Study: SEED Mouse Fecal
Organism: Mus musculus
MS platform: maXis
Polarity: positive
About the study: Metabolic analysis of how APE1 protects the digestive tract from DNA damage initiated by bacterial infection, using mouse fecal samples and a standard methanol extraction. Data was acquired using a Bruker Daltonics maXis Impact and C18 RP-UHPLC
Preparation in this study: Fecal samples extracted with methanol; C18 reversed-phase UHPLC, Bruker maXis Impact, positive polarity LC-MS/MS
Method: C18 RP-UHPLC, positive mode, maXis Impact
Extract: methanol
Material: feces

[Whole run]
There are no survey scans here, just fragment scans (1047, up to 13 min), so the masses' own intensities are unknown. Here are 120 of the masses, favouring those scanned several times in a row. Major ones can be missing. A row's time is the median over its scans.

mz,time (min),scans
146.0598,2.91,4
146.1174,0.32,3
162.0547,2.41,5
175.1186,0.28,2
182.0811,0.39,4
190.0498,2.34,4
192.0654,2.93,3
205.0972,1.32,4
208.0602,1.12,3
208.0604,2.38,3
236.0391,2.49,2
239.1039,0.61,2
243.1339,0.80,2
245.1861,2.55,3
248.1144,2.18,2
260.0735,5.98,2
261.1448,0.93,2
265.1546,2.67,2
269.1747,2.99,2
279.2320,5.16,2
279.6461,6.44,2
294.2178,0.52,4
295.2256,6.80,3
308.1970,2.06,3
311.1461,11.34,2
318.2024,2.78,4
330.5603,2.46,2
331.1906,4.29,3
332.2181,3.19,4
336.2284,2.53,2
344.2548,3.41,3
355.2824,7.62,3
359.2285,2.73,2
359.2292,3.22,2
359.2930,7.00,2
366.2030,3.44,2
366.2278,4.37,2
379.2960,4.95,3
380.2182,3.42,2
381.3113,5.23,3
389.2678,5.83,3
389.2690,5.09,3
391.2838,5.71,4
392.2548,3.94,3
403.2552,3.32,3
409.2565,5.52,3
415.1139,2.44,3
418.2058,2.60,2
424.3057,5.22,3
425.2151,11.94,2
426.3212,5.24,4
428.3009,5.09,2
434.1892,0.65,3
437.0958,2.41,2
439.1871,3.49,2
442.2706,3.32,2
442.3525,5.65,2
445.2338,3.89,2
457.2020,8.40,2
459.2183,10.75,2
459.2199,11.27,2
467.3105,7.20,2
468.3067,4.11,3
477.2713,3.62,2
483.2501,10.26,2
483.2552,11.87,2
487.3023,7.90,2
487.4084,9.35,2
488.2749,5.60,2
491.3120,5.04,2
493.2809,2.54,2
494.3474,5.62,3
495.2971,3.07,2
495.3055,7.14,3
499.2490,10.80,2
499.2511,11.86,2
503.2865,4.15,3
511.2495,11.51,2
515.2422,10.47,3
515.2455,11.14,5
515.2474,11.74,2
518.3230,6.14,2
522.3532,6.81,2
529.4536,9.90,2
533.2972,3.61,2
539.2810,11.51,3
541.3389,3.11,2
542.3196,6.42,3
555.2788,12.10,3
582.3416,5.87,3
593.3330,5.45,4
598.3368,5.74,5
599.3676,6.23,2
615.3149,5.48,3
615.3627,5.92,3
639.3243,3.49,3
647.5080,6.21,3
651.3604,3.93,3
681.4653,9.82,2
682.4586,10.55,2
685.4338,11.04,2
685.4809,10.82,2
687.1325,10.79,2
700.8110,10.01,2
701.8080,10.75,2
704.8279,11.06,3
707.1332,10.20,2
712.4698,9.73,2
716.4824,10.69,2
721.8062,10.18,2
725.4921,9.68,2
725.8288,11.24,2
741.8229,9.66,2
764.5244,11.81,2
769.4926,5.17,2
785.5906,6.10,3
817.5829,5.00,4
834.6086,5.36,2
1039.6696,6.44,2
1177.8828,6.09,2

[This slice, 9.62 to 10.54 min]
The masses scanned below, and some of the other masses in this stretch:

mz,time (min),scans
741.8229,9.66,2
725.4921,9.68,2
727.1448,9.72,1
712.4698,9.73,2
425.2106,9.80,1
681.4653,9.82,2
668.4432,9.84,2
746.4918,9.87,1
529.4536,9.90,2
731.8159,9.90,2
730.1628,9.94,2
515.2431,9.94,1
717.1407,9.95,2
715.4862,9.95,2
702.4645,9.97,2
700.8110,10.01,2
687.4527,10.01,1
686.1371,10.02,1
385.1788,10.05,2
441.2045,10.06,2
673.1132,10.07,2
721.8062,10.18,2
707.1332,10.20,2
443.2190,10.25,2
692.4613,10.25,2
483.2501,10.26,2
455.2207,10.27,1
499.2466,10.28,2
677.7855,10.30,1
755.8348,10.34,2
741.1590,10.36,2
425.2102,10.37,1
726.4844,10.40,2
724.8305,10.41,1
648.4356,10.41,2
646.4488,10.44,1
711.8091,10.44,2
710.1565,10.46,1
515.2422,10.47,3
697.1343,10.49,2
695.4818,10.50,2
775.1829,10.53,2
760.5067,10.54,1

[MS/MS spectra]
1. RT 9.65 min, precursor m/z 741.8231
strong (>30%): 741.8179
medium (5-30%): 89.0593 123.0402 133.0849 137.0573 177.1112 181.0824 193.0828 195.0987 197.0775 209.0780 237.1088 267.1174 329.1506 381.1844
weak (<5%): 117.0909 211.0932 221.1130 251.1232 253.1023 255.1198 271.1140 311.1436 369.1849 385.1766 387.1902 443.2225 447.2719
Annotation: Low-mass fragments fit 89.0593 C4H9O2+.

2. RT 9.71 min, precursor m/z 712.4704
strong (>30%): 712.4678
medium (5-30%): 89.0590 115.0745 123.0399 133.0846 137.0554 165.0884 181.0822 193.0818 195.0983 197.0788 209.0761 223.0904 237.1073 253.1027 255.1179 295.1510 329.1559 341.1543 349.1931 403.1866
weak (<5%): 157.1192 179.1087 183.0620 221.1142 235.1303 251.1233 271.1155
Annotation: Low-mass fragments fit 89.0590 C4H9O2+.

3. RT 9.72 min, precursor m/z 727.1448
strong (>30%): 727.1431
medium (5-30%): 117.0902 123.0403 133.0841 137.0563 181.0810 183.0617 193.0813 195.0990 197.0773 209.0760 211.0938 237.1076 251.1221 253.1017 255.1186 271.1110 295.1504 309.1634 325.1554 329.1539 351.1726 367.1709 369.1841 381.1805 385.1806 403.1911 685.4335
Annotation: No annotation.

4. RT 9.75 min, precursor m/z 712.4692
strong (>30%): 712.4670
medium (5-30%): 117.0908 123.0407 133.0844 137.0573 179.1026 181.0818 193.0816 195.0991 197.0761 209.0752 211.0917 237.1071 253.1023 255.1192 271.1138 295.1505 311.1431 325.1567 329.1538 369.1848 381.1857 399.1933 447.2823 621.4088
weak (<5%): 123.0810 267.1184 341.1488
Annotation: Losses from the precursor: C3H9NO2 to 621.4088. Low-mass fragments fit 123.0810 C8H11O+.

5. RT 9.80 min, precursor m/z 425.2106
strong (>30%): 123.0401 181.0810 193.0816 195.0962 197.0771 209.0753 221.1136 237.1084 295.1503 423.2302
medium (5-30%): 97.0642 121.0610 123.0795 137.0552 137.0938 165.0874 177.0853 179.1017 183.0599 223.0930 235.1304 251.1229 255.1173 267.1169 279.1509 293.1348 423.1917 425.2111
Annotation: Ion C20H34NaO8+, likely [M+Na]+ of C20H34O8; structure open. This scan alone may not settle the call.
Peaks: m/z 425.2111 precursor; m/z 295.1503 C14H24NaO5+; m/z 293.1348 C14H22NaO5+; m/z 255.1173 C11H20NaO5+; m/z 251.1229 C12H20NaO4+; m/z 237.1084 C11H18NaO4+; m/z 223.0930 C10H16NaO4+; m/z 221.1136 C11H18NaO3+; m/z 197.0771 C8H14NaO4+; m/z 193.0816 C9H14NaO3+; m/z 165.0874 C8H14NaO2+; m/z 137.0938 C7H14NaO+; m/z 123.0795 C8H11O+; m/z 123.0401 C5H8NaO2+; m/z 121.0610 C6H10NaO+; m/z 97.0642 C6H9O+

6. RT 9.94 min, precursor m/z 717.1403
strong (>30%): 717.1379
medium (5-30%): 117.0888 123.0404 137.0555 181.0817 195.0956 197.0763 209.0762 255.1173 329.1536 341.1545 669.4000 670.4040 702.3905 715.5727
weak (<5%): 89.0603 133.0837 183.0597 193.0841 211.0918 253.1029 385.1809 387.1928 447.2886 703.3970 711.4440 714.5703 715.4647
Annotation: Low-mass fragments fit 89.0603 C4H9O2+.

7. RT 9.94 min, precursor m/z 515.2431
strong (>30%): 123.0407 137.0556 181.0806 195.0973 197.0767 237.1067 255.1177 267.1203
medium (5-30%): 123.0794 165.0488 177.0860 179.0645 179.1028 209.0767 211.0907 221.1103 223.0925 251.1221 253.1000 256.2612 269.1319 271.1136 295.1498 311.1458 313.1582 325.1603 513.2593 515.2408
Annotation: Ion formula probably C21H35N6O9+. The call may need more than this one scan.
Peaks: m/z 515.2408 precursor; m/z 251.1221 C9H19N2O6+; m/z 181.0806 C5H13N2O5+; m/z 177.0860 C6H13N2O4+; m/z 123.0794 C8H11O+

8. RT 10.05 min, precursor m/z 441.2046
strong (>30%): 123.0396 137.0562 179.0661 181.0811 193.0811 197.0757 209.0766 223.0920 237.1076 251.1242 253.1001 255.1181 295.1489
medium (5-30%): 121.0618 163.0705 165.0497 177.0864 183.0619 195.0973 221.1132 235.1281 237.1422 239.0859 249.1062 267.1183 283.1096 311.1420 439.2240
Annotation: Ion C20H34NaO9+, likely [M+Na]+ of C20H34O9; structure open. This scan alone may not settle the call.
Peaks: m/z 295.1489 C14H24NaO5+; m/z 267.1183 C12H20NaO5+; m/z 255.1181 C11H20NaO5+; m/z 251.1242 C12H20NaO4+; m/z 237.1076 C11H18NaO4+; m/z 235.1281 C12H20NaO3+; m/z 223.0920 C10H16NaO4+; m/z 221.1132 C11H18NaO3+; m/z 209.0766 C9H14NaO4+; m/z 195.0973 C9H16NaO3+; m/z 183.0619 C7H12NaO4+; m/z 179.0661 C8H12NaO3+; m/z 137.0562 C6H10NaO2+; m/z 121.0618 C6H10NaO+

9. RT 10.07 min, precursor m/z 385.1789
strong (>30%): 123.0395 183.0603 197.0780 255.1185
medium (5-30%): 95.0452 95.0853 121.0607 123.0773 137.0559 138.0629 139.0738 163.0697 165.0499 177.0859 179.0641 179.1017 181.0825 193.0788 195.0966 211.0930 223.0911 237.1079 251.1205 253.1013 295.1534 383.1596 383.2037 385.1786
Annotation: Ion formula probably C17H30NaO8+. Much of the strong signal is not assigned to this ion.

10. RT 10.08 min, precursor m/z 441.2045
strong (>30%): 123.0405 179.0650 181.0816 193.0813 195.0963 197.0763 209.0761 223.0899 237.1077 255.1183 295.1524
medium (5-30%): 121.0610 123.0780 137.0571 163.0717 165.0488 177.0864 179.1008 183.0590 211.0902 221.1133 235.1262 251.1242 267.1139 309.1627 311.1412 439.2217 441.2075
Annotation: Ion C20H34NaO9+, likely [M+Na]+ of C20H34O9; structure open. This scan alone may not settle the call.
Peaks: m/z 441.2075 precursor; m/z 255.1183 C11H20NaO5+; m/z 251.1242 C12H20NaO4+; m/z 237.1077 C11H18NaO4+; m/z 221.1133 C11H18NaO3+; m/z 209.0761 C9H14NaO4+; m/z 197.0763 C8H14NaO4+; m/z 193.0813 C9H14NaO3+; m/z 181.0816 C8H14NaO3+; m/z 163.0717 C8H12NaO2+; m/z 137.0571 C6H10NaO2+; m/z 123.0780 C6H12NaO+; m/z 123.0405 C5H8NaO2+; m/z 121.0610 C6H10NaO+

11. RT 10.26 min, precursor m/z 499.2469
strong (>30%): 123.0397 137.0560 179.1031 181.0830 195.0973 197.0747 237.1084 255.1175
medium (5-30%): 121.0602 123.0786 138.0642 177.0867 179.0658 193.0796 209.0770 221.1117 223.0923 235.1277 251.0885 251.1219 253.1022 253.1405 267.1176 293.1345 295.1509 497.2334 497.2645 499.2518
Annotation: Ion formula probably C23H40NaO10+. This scan alone may not settle the call.
Peaks: m/z 499.2518 precursor; m/z 293.1345 C14H22NaO5+; m/z 237.1084 C11H18NaO4+; m/z 235.1277 C12H20NaO3+; m/z 223.0923 C10H16NaO4+; m/z 209.0770 C9H14NaO4+; m/z 195.0973 C9H16NaO3+; m/z 181.0830 C8H14NaO3+; m/z 179.1031 C9H16NaO2+; m/z 179.0658 C8H12NaO3+; m/z 177.0867 C9H14NaO2+; m/z 137.0560 C6H10NaO2+; m/z 123.0786 C6H12NaO+

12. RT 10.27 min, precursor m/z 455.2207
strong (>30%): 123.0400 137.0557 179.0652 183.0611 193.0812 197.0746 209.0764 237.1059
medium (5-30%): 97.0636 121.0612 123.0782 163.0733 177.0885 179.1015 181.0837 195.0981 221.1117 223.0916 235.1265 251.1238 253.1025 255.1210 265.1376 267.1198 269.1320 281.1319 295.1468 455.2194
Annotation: Ion C21H36NaO9+, likely [M+Na]+ of C21H36O9; structure open.
Peaks: m/z 253.1025 C11H18NaO5+; m/z 251.1238 C12H20NaO4+; m/z 223.0916 C10H16NaO4+; m/z 209.0764 C9H14NaO4+; m/z 195.0981 C9H16NaO3+; m/z 183.0611 C7H12NaO4+; m/z 181.0837 C8H14NaO3+; m/z 177.0885 C9H14NaO2+; m/z 163.0733 C8H12NaO2+; m/z 137.0557 C6H10NaO2+; m/z 123.0782 C6H12NaO+; m/z 123.0400 C5H8NaO2+; m/z 121.0612 C6H10NaO+

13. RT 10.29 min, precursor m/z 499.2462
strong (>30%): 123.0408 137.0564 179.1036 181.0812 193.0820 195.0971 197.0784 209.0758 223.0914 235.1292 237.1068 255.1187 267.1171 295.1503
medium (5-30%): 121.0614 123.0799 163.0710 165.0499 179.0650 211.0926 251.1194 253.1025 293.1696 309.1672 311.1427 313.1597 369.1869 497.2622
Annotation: Ion formula probably C23H40NaO10+. This scan alone may not settle the call.
Peaks: m/z 313.1597 C14H26NaO6+; m/z 295.1503 C14H24NaO5+; m/z 293.1696 C15H26NaO4+; m/z 267.1171 C21H15+; m/z 255.1187 C11H20NaO5+; m/z 235.1292 C12H20NaO3+; m/z 211.0926 C9H16NaO4+; m/z 197.0784 C8H14NaO4+; m/z 195.0971 C9H16NaO3+; m/z 193.0820 C9H14NaO3+; m/z 179.1036 C9H16NaO2+; m/z 137.0564 C6H10NaO2+; m/z 123.0799 C8H11O+; m/z 123.0408 C5H8NaO2+; m/z 121.0614 C6H10NaO+

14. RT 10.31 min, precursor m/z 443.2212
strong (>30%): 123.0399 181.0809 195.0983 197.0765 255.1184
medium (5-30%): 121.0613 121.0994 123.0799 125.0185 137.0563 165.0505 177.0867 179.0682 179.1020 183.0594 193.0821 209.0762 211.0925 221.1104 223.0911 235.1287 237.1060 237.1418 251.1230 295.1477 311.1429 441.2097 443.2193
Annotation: Ion formula probably C20H36NaO9+. This ion alone may not settle the call.
Peaks: m/z 443.2193 precursor; m/z 311.1429 C14H24NaO6+; m/z 255.1184 C11H20NaO5+; m/z 251.1230 C12H20NaO4+; m/z 235.1287 C12H20NaO3+; m/z 211.0925 C9H16NaO4+; m/z 209.0762 C9H14NaO4+; m/z 197.0765 C8H14NaO4+; m/z 195.0983 C9H16NaO3+; m/z 193.0821 C9H14NaO3+; m/z 179.0682 C8H12NaO3+; m/z 177.0867 C9H14NaO2+; m/z 165.0505 C7H10NaO3+; m/z 137.0563 C6H10NaO2+; m/z 123.0799 C8H11O+; m/z 123.0399 C5H8NaO2+; m/z 121.0613 C6H10NaO+

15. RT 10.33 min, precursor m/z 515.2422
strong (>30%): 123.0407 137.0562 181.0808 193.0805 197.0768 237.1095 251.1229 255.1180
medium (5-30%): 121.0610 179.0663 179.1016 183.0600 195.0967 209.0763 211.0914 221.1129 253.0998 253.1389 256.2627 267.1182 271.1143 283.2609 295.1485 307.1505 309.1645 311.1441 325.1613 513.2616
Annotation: Ion formula probably C21H35N6O9+. The call may need more than this one scan.
Peaks: m/z 193.0805 C6H13N2O5+; m/z 183.0600 C4H11N2O6+; m/z 181.0808 C5H13N2O5+; m/z 179.1016 C6H15N2O4+; m/z 121.0610 C3H9N2O3+

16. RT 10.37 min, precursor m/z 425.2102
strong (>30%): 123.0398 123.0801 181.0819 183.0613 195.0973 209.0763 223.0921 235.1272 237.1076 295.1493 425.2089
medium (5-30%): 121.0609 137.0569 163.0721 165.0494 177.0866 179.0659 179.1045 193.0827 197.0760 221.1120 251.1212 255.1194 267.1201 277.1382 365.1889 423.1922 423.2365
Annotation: Ion C20H34NaO8+, likely [M+Na]+ of C20H34O8; structure open.
Peaks: m/z 425.2089 precursor; m/z 295.1493 C14H24NaO5+; m/z 277.1382 C14H22NaO4+; m/z 255.1194 C11H20NaO5+; m/z 237.1076 C11H18NaO4+; m/z 223.0921 C10H16NaO4+; m/z 209.0763 C9H14NaO4+; m/z 195.0973 C9H16NaO3+; m/z 193.0827 C9H14NaO3+; m/z 183.0613 C7H12NaO4+; m/z 181.0819 C8H14NaO3+; m/z 179.1045 C9H16NaO2+; m/z 179.0659 C8H12NaO3+; m/z 177.0866 C9H14NaO2+; m/z 163.0721 C8H12NaO2+; m/z 137.0569 C6H10NaO2+; m/z 123.0801 C8H11O+; m/z 121.0609 C6H10NaO+

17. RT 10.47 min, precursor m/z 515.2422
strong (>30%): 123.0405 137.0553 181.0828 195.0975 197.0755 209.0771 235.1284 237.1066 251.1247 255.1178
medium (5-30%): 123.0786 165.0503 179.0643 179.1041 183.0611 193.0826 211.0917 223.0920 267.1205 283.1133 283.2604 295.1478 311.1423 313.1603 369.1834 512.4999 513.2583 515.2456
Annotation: Ion formula probably C21H35N6O9+. The call may need more than this one scan.
Peaks: m/z 515.2456 precursor; m/z 369.1834 C14H29N2O9+; m/z 311.1423 C11H23N2O8+; m/z 237.1066 C8H17N2O6+; m/z 197.0755 C5H13N2O6+; m/z 179.1041 C7H11N6+

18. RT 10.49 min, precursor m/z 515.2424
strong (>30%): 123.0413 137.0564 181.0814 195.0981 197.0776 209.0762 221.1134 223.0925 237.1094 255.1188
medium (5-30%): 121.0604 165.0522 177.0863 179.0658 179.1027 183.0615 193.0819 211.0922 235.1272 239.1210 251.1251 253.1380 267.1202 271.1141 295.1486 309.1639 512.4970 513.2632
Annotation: Ion formula probably C21H35N6O9+. The call may need more than this one scan.
Peaks: m/z 235.1272 C9H19N2O5+; m/z 121.0604 C3H9N2O3+

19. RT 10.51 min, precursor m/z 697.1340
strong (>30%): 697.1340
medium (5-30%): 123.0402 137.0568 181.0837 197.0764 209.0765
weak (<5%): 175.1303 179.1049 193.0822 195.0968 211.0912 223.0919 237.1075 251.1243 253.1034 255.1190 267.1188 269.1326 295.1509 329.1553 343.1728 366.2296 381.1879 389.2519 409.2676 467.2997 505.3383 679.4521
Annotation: Candidate ion formulas, none certain: C20H35N4O19P2+ 0.13.

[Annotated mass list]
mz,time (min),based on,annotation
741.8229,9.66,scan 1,no label
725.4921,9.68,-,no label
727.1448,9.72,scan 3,no label
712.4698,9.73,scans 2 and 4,no label
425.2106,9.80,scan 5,probably C20H34O8 [M+Na]+
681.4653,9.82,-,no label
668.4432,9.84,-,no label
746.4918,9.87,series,"likely a PEG-type polymer or detergent, one of a series 44.026 Da apart in neutral mass"
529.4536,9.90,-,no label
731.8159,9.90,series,"likely a PEG-type polymer or detergent, one of a series 44.026 Da apart in neutral mass"
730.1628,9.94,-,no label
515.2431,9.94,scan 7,tentatively C21H35N6O9+
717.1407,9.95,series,"likely a PEG-type polymer or detergent, one of a series 44.026 Da apart in neutral mass"
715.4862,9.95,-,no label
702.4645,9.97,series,"likely a PEG-type polymer or detergent, one of a series 44.026 Da apart in neutral mass"
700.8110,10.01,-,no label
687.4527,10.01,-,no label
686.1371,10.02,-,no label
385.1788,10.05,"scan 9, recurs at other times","tentatively C17H30NaO8+ (the spectrum may be mixed) (perhaps background, or a peak's tail)"
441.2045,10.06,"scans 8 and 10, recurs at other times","probably C20H34O9 [M+Na]+ (perhaps background, or a peak's tail)"
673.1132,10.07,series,"likely a PEG-type polymer or detergent, one of a series 44.026 Da apart in neutral mass"
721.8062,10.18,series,"likely a PEG-type polymer or detergent, one of a series 44.026 Da apart in neutral mass"
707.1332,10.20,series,"likely a PEG-type polymer or detergent, one of a series 44.026 Da apart in neutral mass"
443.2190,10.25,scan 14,tentatively C20H36NaO9+
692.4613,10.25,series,"likely a PEG-type polymer or detergent, one of a series 44.026 Da apart in neutral mass"
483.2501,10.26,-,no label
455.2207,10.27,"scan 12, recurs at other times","probably C21H36O9 [M+Na]+ (perhaps background, or a peak's tail)"
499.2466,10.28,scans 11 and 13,tentatively C23H40NaO10+
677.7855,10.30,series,"likely a PEG-type polymer or detergent, one of a series 44.026 Da apart in neutral mass"
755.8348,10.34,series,"likely a PEG-type polymer or detergent, one of a series 44.026 Da apart in neutral mass"
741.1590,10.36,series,"likely a PEG-type polymer or detergent, one of a series 44.026 Da apart in neutral mass"
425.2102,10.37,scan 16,probably C20H34O8 [M+Na]+
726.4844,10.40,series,"likely a PEG-type polymer or detergent, one of a series 44.026 Da apart in neutral mass"
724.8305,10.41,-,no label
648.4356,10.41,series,"likely a PEG-type polymer or detergent, one of a series 44.026 Da apart in neutral mass"
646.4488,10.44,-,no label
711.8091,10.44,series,"likely a PEG-type polymer or detergent, one of a series 44.026 Da apart in neutral mass"
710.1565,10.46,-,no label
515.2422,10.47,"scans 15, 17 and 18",tentatively C21H35N6O9+
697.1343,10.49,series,"likely a PEG-type polymer or detergent, one of a series 44.026 Da apart in neutral mass"
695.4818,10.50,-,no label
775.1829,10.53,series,"likely a PEG-type polymer or detergent, one of a series 44.026 Da apart in neutral mass"
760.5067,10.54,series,"likely a PEG-type polymer or detergent, one of a series 44.026 Da apart in neutral mass"